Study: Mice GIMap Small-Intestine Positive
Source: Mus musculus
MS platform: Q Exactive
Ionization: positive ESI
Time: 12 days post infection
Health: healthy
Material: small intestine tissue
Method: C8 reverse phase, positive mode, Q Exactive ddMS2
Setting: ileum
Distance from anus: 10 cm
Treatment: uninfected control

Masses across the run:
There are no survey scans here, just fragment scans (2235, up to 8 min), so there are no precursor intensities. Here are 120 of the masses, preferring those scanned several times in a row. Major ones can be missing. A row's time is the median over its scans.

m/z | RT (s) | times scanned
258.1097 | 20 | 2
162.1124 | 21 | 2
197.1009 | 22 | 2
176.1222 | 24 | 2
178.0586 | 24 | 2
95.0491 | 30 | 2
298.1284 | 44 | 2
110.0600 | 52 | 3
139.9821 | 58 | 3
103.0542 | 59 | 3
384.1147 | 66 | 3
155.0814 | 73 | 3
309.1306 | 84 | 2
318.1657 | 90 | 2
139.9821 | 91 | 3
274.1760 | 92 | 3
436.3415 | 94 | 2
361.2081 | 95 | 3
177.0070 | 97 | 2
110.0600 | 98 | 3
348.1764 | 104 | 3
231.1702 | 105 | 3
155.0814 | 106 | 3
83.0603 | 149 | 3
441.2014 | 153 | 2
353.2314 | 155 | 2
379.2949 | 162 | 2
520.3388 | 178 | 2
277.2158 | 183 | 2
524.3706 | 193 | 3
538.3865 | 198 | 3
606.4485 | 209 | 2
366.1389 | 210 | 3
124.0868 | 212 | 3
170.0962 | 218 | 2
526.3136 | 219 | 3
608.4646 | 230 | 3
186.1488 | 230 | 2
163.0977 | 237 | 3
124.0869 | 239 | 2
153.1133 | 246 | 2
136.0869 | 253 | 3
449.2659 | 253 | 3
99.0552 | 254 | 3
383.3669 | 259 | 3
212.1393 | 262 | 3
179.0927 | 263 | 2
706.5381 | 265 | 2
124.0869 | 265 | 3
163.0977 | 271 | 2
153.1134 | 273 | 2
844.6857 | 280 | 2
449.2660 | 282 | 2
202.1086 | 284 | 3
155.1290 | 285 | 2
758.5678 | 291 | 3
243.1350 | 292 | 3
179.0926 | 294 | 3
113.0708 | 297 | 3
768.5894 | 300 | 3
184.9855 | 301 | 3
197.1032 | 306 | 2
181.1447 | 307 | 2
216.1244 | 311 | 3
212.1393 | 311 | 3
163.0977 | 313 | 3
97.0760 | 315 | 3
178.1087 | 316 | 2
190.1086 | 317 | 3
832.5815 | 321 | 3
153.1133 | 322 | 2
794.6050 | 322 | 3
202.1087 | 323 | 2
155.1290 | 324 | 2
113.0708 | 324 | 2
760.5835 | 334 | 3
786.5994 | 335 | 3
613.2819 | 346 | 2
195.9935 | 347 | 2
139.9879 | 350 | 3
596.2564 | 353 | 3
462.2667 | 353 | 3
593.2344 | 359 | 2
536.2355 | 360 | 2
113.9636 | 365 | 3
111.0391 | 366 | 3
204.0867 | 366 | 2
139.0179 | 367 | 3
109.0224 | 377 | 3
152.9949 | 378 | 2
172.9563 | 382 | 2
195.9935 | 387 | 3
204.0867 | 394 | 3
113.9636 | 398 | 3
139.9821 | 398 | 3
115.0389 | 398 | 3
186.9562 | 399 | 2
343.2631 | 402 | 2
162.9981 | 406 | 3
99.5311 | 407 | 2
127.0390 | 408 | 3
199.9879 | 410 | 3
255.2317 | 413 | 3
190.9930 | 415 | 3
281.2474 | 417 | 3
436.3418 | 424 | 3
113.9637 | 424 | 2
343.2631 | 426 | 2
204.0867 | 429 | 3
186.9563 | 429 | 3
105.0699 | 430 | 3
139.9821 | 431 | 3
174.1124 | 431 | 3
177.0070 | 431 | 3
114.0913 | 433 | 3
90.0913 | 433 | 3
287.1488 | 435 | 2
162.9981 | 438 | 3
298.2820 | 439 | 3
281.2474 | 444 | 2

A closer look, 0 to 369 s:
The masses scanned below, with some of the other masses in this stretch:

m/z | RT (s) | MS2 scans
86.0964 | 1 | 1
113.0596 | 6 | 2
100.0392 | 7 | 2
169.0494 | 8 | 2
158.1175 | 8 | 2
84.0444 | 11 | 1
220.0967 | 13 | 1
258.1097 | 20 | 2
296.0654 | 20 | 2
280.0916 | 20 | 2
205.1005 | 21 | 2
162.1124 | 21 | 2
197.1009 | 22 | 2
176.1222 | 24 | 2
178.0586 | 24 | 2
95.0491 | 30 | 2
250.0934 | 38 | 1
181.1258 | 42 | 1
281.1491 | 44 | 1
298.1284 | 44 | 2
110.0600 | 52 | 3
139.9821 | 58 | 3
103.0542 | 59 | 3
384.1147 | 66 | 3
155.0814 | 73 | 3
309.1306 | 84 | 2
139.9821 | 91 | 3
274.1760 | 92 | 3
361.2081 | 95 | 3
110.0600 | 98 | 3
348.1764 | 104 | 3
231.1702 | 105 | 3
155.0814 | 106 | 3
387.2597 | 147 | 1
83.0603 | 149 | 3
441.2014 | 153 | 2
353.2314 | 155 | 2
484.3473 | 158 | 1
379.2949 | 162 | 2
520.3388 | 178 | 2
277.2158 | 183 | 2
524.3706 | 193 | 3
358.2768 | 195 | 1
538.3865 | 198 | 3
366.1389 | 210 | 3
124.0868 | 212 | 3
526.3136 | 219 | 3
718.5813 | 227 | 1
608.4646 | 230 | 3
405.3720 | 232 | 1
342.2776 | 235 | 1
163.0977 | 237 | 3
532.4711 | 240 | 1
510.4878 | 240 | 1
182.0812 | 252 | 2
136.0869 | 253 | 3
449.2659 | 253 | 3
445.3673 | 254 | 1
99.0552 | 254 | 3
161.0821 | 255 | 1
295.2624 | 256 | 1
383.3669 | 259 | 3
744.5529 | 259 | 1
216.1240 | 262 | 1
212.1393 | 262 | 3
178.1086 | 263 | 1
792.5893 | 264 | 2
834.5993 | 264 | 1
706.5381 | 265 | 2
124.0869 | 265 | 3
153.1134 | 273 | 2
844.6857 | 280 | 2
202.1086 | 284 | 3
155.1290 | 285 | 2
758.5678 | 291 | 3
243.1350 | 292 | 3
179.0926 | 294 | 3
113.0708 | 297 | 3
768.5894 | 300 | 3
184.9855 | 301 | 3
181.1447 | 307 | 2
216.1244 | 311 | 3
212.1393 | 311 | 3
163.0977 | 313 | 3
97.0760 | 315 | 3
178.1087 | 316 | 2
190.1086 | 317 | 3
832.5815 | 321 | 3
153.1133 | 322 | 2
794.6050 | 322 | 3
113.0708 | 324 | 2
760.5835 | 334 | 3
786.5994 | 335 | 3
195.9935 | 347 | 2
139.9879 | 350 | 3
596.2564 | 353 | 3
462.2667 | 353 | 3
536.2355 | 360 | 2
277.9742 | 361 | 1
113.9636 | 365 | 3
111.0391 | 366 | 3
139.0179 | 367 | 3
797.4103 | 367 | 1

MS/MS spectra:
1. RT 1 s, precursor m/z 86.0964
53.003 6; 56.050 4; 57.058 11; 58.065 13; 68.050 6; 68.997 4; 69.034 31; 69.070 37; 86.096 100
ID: C5H12N+; most likely C5H11N as [M+H]+. No structure assigned. (p = 0.80).
Candidates for C5H11N [M+H]+, with the chance of each: 0.05 pentan-2-imine, CCCC(C)=N; 0.05 Piperidine, C1CCNCC1; 0.90 other
Annotated peaks: 86.096: C5H12N+ (precursor); 69.070: C5H9+ loss of NH3; 58.065: C3H8N+ loss of C2H4; 56.050: C3H6N+ loss of C2H6

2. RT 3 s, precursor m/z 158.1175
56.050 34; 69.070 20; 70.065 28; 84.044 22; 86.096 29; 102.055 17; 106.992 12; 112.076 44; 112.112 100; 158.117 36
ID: C8H16NO2+; most likely C8H15NO2 as [M+H]+. No structure assigned. (p = 0.84).
Candidates for C8H15NO2 [M+H]+, with the chance of each: 0.12 2-(ethenylamino)-4-methylpentanoic acid, C=CNC(CC(C)C)C(=O)O; 0.04 2-methyl-4-(2-methylpropyl)-1,3-oxazolidin-5-one, CC(C)CC1NC(C)OC1=O; 0.84 other
Annotated peaks: 158.117: C8H16NO2+ (precursor); 112.112: C7H14N+ loss of CH2O2; 112.076: C6H10NO+ loss of C2H6O; 102.055: C4H8NO2+ loss of C4H8; 86.096: C5H12N+ loss of C3H4O2; 84.044: C4H6NO+ loss of C4H10O; 70.065: C4H8N+ loss of C4H8O2; 69.070: C5H9+ loss of C3H7NO2; 56.050: C3H6N+

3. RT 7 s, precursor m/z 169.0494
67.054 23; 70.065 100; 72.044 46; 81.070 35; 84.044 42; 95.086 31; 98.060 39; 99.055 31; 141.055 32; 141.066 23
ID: Neutral losses: CO to 141.055. Low-mass fragments fit 141.055 C7H9O3+, 99.055 C4H7N2O+, 81.070 C6H9+, 67.054 C5H7+.

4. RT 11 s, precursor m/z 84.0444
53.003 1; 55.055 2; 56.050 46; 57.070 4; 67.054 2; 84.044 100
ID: C4H6NO+; most likely C4H5NO as [M+H]+. No structure assigned. (p = 0.80).
Annotated peaks: 84.044: C4H6NO+ (precursor); 56.050: C3H6N+ loss of CO

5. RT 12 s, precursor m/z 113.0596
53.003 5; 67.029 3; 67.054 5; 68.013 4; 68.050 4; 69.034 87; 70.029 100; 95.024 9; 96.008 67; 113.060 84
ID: Ion formula C6H9O2+; adduct and structure open.

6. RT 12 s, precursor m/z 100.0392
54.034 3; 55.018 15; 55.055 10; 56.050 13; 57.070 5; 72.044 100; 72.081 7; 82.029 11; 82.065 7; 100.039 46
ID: [M+H]+ of C4H5NO2; best candidate, uncertain: Succinimide, O=C1CCC(=O)N1. (p = 0.56).
Candidates for C4H5NO2 [M+H]+, with the chance of each: 0.56 Succinimide, O=C1CCC(=O)N1; 0.12 5-iminooxolan-2-one, N=C1CCC(=O)O1; 0.32 other
Annotated peaks: 100.039: C4H6NO2+ (precursor); 82.029: C4H4NO+ loss of H2O; 72.044: C3H6NO+ loss of CO; 56.050: C3H6N+ loss of CO2; 55.018: C3H3O+ loss of CH3NO

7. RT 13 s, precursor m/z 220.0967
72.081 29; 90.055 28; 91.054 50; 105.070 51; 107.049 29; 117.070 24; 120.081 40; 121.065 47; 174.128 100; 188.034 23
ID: Ion formula C12H14NO3+; adduct and structure open. (p = 0.95).
Annotated peaks: 121.065: C8H9O+ loss of C4H5NO2; 120.081: C8H10N+; 117.070: C9H9+; 107.049: C7H7O+; 105.070: C8H9+; 91.054: C7H7+; 90.055: C3H8NO2+; 72.081: C4H10N+

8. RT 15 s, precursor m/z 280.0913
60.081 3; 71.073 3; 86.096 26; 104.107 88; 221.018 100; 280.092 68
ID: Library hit: Glycero-3-phosphocholine; C8H20NO6P; [M+Na]+; O(CC[N+](C)(C)C)P(=O)([O-])OCC(O)CO. Compound class: Lipids and lipid-like molecules / Glycerophospholipids.
Annotated peaks: 280.092: C8H20NNaO6P+ (precursor); 221.018: C5H11NaO6P+ from *CCOP(=O)([O-])OCC(O)CO; 104.107: C5H14NO+ choline; 86.096: C5H12N+; 60.081: C3H10N+ protonated trimethylamine

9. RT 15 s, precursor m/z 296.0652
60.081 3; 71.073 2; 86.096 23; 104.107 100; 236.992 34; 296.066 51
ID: Comes out with scan 8, and together they fit one molecule, C8H20NO6P, as [M+Na]+ there and [M+K]+ here. Likely Glycero-3-phosphocholine, C[N+](C)(C)CCOP(=O)([O-])OCC(O)CO (C8H20NO6P, [M+K]+). (p = 0.87). Likely class: Glycerophospholipids.
Candidates for C8H20NO6P [M+K]+, with the chance of each: 0.87 Glycero-3-phosphocholine, C[N+](C)(C)CCOP(=O)([O-])OCC(O)CO; 0.13 other
Annotated peaks: 296.066: C8H20KNO6P+ (precursor); 236.992: C5H11KO6P+ from *CCOP(=O)([O-])OCC(O)CO; 104.107: C5H14NO+ choline; 86.096: C5H12N+

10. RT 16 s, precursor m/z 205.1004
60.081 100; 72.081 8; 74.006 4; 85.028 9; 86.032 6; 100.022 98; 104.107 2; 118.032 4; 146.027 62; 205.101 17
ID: Best ion formula, uncertain: C8H17N2O2S+. (p = 0.69). Likely class: Carboxylic acids and derivatives.
Candidates for C8H17N2O2S [M]+, with the chance of each: 0.17 C[N+](C)(C)CC1NC(C(=O)O)CS1 (in silico); 0.83 other
Annotated peaks: 205.101: C8H17N2O2S+ (precursor); 146.027: C5H8NO2S+ loss of C3H9N; 118.032: C4H8NOS+ loss of C4H9NO; 100.022: C4H6NS+; 85.028: C4H5O2+; 72.081: C4H10N+; 60.081: C3H10N+

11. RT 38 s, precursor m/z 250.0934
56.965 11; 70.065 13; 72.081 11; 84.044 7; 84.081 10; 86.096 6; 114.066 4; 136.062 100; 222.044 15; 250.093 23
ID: Best ion formula, uncertain: C10H12N5O3+. (p = 0.73).
Candidates for C10H11N5O3 [M+H]+, with the chance of each: 0.11 Nc1ncnc2c1ncn2C1OC(CO)C2OC21; 0.11 Nc1ncnc2c1ncn2C1OC(CO)=CC1O; 0.06 Nc1ncnc2c1ncn2C1C=C(O)C(CO)O1 (in silico); 0.72 other
Annotated peaks: 250.093: C10H12N5O3+ (precursor); 136.062: C5H6N5+; 114.066: C4H8N3O+; 84.044: C4H6NO+; 70.065: C4H8N+

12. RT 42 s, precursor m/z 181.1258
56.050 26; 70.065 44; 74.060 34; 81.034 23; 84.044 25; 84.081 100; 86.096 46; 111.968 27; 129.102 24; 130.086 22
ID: Unassigned.

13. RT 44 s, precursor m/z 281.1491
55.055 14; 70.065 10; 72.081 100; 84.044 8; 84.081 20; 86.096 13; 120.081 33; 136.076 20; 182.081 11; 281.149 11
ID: [M+H]+ of C14H20N2O4; a weak lead is Val-Tyr, CC(C)C(N)C(=O)NC(Cc1ccc(O)cc1)C(=O)O or something close to it. (p = 0.54). Likely class: Carboxylic acids and derivatives.
Annotated peaks: 281.149: C14H21N2O4+ (precursor); 182.081: C9H12NO3+ loss of C5H9NO; 136.076: C8H10NO+; 120.081: C8H10N+; 86.096: C5H12N+; 84.081: C5H10N+; 84.044: C4H6NO+; 72.081: C4H10N+; 70.065: C4H8N+; 55.055: C4H7+

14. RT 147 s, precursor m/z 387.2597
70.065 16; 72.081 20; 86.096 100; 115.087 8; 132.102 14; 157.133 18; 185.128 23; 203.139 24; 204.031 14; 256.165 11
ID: C18H35N4O5+; most likely C18H34N4O5 as [M+H]+. No structure assigned. (p = 0.90).
Candidates for C18H34N4O5 [M+H]+, with the chance of each: 0.09 CCC(C)C(N)C(=O)NC(C)C(=O)NC(C)C(=O)NC(C(=O)O)C(C)CC; 0.06 CCC(C)C(NC(=O)C(NC(=O)C(C)NC(=O)C(C)N)C(C)CC)C(=O)O; 0.03 CCC(C)C(NC(=O)C(C)NC(=O)C(C)NC(=O)C(N)CC(C)C)C(=O)O (in silico); 0.82 other
Annotated peaks: 256.165: C12H22N3O3+; 203.139: C9H19N2O3+; 185.128: C9H17N2O2+; 157.133: C8H17N2O+; 132.102: C6H14NO2+; 115.087: C5H11N2O+; 86.096: C5H12N+; 72.081: C4H10N+; 70.065: C4H8N+

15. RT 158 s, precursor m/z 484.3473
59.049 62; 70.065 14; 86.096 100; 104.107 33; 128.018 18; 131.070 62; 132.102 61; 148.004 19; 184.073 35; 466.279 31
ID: Low-mass fragments fit 132.102 C6H14NO2+, 131.070 C6H11O3+, 104.107 C5H14NO+, 86.096 C5H12N+, 70.065 C4H8N+, 59.049 C3H7O+. Commonly read as 104.107 (choline), though other structures fit. Formula candidates: C23H50NO9+ 0.35.

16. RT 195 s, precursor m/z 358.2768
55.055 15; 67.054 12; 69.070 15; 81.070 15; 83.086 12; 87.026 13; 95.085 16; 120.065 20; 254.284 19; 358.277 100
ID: C20H40NO2S+; most likely C20H39NO2S as [M+H]+. No structure assigned. (p = 0.91).
Candidates for C20H39NO2S [M+H]+, with the chance of each: 0.23 CCCCCCCCCCCCCCCCC1NC(C(=O)O)CS1 (in silico); 0.77 other
Annotated peaks: 358.277: C20H40NO2S+ (precursor); 254.284: C17H36N+; 95.085: C7H11+; 87.026: C4H7S+; 83.086: C6H11+; 81.070: C6H9+; 69.070: C5H9+; 67.054: C5H7+; 55.055: C4H7+

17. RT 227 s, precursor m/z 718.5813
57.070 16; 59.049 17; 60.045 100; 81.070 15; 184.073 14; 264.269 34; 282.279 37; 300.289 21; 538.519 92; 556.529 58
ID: C40H80NO9+; most likely C40H79NO9 as [M+H]+. No structure assigned. (p = 0.95).
Annotated peaks: 556.529: C34H70NO4+; 538.519: C34H68NO3+; 300.289: C18H38NO2+; 282.279: C18H36NO+; 264.269: C18H34N+; 81.070: C6H9+; 60.045: C2H6NO+; 59.049: C3H7O+; 57.070: C4H9+

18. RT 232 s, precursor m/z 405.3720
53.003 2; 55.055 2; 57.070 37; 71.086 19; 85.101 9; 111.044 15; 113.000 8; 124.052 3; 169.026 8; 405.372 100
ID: [M+H]+ of C27H48O2; a weak lead is 5-henicosylbenzene-1,3-diol, CCCCCCCCCCCCCCCCCCCCCc1cc(O)cc(O)c1 or something close to it. (p = 0.61). Likely class: Phenols.
Annotated peaks: 405.372: C27H49O2+ (precursor); 111.044: C6H7O2+; 85.101: C6H13+; 71.086: C5H11+; 57.070: C4H9+; 55.055: C4H7+; 53.003: C3HO+

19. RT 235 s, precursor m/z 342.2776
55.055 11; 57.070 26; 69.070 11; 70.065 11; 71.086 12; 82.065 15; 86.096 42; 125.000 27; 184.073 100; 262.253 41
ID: Low-mass fragments fit 86.096 C5H12N+, 82.065 C5H8N+, 71.086 C5H11+, 70.065 C4H8N+, 69.070 C5H9+, 57.070 C4H9+, 55.055 C4H7+.

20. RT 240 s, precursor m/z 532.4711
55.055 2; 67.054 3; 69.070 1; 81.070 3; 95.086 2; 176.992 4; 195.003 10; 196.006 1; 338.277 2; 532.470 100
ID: Ion formula C32H63NNaO3+; adduct and structure open. Another ion of the same compound would help confirm this.

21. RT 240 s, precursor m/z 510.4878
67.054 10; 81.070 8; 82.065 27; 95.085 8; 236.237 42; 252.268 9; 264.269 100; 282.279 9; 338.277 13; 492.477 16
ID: Fragments are those of a ceramide. Mass fits Cer 32:1;O2, C32H63NO3, as [M+H]+.
Annotated peaks: 492.477: C32H62NO2+ loss of H2O; 282.279: C18H36NO+; 264.269: C18H34N+; 252.268: C17H34N+; 236.237: C16H30N+; 95.085: C7H11+; 82.065: C5H8N+; 81.070: C6H9+; 67.054: C5H7+

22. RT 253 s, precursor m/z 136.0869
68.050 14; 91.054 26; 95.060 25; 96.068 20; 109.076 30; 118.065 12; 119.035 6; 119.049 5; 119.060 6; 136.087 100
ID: Ion formula C7H10N3+; adduct and structure open. (p = 1.00).
Annotated peaks: 136.087: C7H10N3+ (precursor); 119.060: C7H7N2+ loss of NH3; 109.076: C6H9N2+ loss of HCN; 95.060: C5H7N2+ loss of C2H3N; 68.050: C4H6N+ loss of C3H4N2

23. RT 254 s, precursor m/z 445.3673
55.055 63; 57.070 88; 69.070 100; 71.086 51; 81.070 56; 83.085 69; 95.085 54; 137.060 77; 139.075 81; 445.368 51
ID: Ion formula C29H49O3+; adduct and structure open. (p = 0.98).
Annotated peaks: 445.368: C29H49O3+ (precursor); 139.075: C8H11O2+; 137.060: C8H9O2+; 95.085: C7H11+; 83.085: C6H11+; 81.070: C6H9+; 71.086: C5H11+; 69.070: C5H9+; 57.070: C4H9+; 55.055: C4H7+

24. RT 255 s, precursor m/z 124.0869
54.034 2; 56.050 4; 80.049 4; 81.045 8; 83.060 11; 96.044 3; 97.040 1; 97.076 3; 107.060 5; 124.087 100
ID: Ion formula C6H10N3+; adduct and structure open. (p = 1.00).
Annotated peaks: 124.087: C6H10N3+ (precursor); 107.060: C6H7N2+ loss of NH3; 97.076: C5H9N2+ loss of HCN; 83.060: C4H7N2+ loss of C2H3N; 81.045: C4H5N2+ loss of C2H5N; 80.049: C5H6N+ loss of CH4N2; 56.050: C3H6N+ loss of C3H4N2; 54.034: C3H4N+ loss of C3H6N2

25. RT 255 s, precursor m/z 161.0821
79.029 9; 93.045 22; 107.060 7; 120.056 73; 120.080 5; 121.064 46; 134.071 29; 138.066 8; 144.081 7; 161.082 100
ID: Ion formula C8H9N4+; adduct and structure open. (p = 1.00).
Annotated peaks: 161.082: C8H9N4+ (precursor); 134.071: C7H8N3+ loss of HCN; 121.064: C6H7N3+•; 120.056: C6H6N3+ loss of C2H3N; 107.060: C6H7N2+ loss of C2H2N2; 93.045: C5H5N2+ loss of C3H4N2; 79.029: C4H3N2+ loss of C4H6N2

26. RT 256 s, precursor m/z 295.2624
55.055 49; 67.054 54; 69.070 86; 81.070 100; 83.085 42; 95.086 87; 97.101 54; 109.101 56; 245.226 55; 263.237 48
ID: Lipid FA 18:1;O methyl ester (C19H36O3, [M+H-H2O]+), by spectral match.
Annotated peaks: 263.237: C18H31O+ loss of CH4O; 245.226: C18H29+; 109.101: C8H13+; 97.101: C7H13+; 95.086: C7H11+; 83.085: C6H11+; 81.070: C6H9+; 69.070: C5H9+; 67.054: C5H7+; 55.055: C4H7+

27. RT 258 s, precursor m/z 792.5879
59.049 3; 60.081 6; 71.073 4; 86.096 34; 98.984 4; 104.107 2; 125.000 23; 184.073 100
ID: Level 3: PC O-38:6 | C46H82NO7P | [M+H]+.
Annotated peaks: 184.073: C5H15NO4P+; 125.000: C2H6O4P+; 98.984: H4O4P+; 86.096: C5H12N+; 60.081: C3H10N+

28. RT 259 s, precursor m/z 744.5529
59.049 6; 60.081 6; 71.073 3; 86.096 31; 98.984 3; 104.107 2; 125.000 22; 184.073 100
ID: Ion formula C41H79NO8P+; adduct and structure open. (p = 0.99).
Annotated peaks: 184.073: C5H15NO4P+; 125.000: C2H6O4P+; 86.096: C5H12N+; 60.081: C3H10N+; 59.049: C3H7O+

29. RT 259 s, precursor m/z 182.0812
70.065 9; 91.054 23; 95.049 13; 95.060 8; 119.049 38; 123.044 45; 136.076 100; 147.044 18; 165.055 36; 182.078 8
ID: Ion formula C9H12NO3+; adduct and structure open. (p = 1.00). Likely class: Carboxylic acids and derivatives.
Annotated peaks: 165.055: C9H9O3+ loss of NH3; 147.044: C9H7O2+ loss of H2O + NH3; 136.076: C8H10NO+ loss of CH2O2; 123.044: C7H7O2+ loss of C2H5NO; 119.049: C8H7O+ loss of CH5NO2; 95.049: C6H7O+ loss of C3H5NO2; 91.054: C7H7+ loss of C2H5NO3; 70.065: C4H8N+

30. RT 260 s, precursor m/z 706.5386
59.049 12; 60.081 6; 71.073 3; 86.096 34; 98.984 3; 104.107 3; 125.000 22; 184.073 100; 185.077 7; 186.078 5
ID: Level 3: PC 30:0 | C38H76NO8P | [M+H]+.
Annotated peaks: 184.073: C5H15NO4P+; 125.000: C2H6O4P+; 86.096: C5H12N+; 60.081: C3H10N+; 59.049: C3H7O+

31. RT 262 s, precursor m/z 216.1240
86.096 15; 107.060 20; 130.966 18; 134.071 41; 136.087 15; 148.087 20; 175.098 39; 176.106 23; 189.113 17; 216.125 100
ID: Ion formula C11H14N5+; adduct and structure open. (p = 1.00).
Annotated peaks: 216.125: C11H14N5+ (precursor); 189.113: C10H13N4+ loss of HCN; 176.106: C9H12N4+•; 175.098: C9H11N4+ loss of C2H3N; 148.087: C8H10N3+ loss of C3H4N2; 136.087: C7H10N3+ loss of C4H4N2; 134.071: C7H8N3+ loss of C4H6N2; 107.060: C6H7N2+

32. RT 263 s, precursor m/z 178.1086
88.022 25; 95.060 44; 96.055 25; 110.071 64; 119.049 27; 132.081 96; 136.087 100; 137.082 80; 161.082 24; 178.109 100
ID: Ion formula C8H12N5+; adduct and structure open. (p = 1.00).
Annotated peaks: 178.109: C8H12N5+ (precursor); 161.082: C8H9N4+ loss of NH3; 137.082: C6H9N4+ loss of C2H3N; 136.087: C7H10N3+ loss of CH2N2; 110.071: C5H8N3+ loss of C3H4N2; 96.055: C4H6N3+ loss of C4H6N2; 95.060: C5H7N2+ loss of C3H5N3

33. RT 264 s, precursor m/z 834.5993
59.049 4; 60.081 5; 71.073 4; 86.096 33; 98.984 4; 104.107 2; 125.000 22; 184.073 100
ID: PC 40:6, C48H84NO8P, [M+H]+; phosphatidylcholine by its class-specific fragments. Only the total of carbons and double bonds is known.
Annotated peaks: 184.073: C5H15NO4P+; 125.000: C2H6O4P+; 98.984: H4O4P+; 86.096: C5H12N+; 60.081: C3H10N+

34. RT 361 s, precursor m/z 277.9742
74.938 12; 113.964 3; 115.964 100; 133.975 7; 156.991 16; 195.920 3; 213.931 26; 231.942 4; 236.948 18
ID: Likely inorganic or metal-containing ion. (p = 0.80)

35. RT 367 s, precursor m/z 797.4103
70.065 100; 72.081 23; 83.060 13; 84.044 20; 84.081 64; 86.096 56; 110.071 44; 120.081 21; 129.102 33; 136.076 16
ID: Low-mass fragments fit 136.076 C8H10NO+, 129.102 C6H13N2O+, 120.081 C8H10N+, 110.071 C5H8N3+, 86.096 C5H12N+, 84.081 C5H10N+, 84.044 C4H6NO+, 83.060 C4H7N2+, 72.081 C4H10N+, 70.065 C4H8N+. Commonly read as 136.076 (tyrosine immonium), 120.081 (phenylalanine immonium), 110.071 (histidine immonium), though other structures fit.

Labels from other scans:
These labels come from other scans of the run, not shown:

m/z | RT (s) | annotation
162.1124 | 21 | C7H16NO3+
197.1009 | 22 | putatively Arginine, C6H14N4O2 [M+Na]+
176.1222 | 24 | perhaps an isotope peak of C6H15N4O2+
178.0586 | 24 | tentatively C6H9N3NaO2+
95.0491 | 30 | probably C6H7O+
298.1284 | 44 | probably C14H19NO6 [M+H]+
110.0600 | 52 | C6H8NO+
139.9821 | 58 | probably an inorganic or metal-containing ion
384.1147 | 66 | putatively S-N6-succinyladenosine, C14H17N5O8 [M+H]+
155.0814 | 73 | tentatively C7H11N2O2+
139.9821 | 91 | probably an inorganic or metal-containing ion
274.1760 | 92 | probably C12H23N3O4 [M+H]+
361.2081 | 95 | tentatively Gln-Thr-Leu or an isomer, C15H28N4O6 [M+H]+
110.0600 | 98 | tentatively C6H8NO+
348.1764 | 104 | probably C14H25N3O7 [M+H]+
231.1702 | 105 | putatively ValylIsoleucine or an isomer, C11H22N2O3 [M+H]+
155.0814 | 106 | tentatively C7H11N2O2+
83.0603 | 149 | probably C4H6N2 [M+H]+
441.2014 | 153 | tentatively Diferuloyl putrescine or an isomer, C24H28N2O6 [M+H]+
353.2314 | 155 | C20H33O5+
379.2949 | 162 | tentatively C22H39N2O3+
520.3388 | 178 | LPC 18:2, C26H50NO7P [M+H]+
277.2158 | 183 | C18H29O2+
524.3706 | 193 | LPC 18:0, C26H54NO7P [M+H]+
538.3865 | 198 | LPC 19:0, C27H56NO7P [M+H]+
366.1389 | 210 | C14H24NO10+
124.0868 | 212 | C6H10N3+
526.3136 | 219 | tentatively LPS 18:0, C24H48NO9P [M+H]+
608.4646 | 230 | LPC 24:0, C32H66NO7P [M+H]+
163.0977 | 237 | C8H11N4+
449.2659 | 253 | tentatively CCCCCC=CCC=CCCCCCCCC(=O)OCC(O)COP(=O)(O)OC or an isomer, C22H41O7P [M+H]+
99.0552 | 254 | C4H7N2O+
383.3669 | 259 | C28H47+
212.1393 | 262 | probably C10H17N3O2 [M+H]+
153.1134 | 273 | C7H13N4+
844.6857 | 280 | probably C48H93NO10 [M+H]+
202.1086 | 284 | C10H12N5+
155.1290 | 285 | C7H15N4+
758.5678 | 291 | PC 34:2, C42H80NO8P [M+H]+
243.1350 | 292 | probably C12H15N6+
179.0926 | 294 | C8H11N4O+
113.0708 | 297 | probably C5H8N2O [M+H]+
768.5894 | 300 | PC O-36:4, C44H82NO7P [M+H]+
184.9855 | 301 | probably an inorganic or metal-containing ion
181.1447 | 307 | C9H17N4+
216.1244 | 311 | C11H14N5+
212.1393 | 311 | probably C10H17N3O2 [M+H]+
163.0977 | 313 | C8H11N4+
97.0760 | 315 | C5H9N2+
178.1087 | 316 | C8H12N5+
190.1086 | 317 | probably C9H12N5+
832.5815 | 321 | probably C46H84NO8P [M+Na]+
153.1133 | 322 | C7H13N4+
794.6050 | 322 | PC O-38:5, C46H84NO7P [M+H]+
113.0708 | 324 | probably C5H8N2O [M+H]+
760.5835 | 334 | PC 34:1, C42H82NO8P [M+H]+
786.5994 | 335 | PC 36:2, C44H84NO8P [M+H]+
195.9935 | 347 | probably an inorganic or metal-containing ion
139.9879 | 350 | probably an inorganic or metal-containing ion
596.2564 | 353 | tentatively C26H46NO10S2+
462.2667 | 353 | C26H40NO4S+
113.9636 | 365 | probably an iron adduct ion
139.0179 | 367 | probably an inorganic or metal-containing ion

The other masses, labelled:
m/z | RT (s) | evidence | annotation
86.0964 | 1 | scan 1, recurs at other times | probably C5H11N [M+H]+ (perhaps background, or a peak's tail)
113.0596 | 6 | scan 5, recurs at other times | probably C6H9O2+ (perhaps background, or a peak's tail)
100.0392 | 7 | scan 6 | tentatively Succinimide, C4H5NO2 [M+H]+
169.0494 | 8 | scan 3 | unknown
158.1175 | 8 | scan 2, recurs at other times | probably C8H15NO2 [M+H]+ (perhaps background, or a peak's tail)
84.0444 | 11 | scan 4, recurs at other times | probably C4H5NO [M+H]+ (perhaps background, or a peak's tail)
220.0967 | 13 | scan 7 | C12H14NO3+
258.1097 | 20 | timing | probably [M+H]+ of the molecule that gives 280.0916 (putatively Glycero-3-phosphocholine)
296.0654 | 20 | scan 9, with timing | probably [M+K]+ of the molecule that gives 280.0916 (putatively Glycero-3-phosphocholine)
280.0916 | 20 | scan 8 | putatively Glycero-3-phosphocholine, C8H20NO6P [M+Na]+
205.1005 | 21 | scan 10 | tentatively C8H17N2O2S+
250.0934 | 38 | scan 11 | tentatively C10H12N5O3+
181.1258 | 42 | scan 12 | unknown
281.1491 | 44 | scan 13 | tentatively Val-Tyr or an isomer, C14H20N2O4 [M+H]+
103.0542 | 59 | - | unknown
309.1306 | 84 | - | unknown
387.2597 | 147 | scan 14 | probably C18H34N4O5 [M+H]+
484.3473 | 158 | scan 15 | unknown
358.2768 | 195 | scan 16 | probably C20H39NO2S [M+H]+
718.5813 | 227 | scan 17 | probably C40H79NO9 [M+H]+
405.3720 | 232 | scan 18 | tentatively 5-henicosylbenzene-1,3-diol or an isomer, C27H48O2 [M+H]+
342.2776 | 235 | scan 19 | unknown
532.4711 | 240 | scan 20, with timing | probably [M+Na]+ of the molecule that gives 510.4878 (Cer 32:1;O2)
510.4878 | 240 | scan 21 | Cer 32:1;O2, C32H63NO3 [M+H]+
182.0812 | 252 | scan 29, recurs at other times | C9H12NO3+ (perhaps background, or a peak's tail)
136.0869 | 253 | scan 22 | C7H10N3+
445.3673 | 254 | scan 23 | C29H49O3+
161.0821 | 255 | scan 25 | C8H9N4+
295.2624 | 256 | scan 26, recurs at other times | putatively FA 18:1;O methyl ester, C19H36O3 [M+H-H2O]+ (perhaps background, or a peak's tail)
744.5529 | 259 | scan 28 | C41H79NO8P+
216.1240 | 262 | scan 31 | C11H14N5+
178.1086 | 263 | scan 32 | C8H12N5+
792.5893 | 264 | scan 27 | PC O-38:6, C46H82NO7P [M+H]+
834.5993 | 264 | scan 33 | PC 40:6, C48H84NO8P [M+H]+
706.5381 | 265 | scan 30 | PC 30:0, C38H76NO8P [M+H]+
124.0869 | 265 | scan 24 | C6H10N3+
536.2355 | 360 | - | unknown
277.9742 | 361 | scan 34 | probably an inorganic or metal-containing ion
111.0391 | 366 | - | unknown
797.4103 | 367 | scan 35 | unknown

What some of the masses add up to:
- At 20 s, 3 masses probably come from one molecule, putatively Glycero-3-phosphocholine (C8H20NO6P): 280.0916 [M+Na]+, 258.1097 [M+H]+ and 296.0654 [M+K]+.
- At 240 s, 2 masses probably come from one molecule, Cer 32:1;O2 (C32H63NO3): 510.4878 [M+H]+ and 532.4711 [M+Na]+.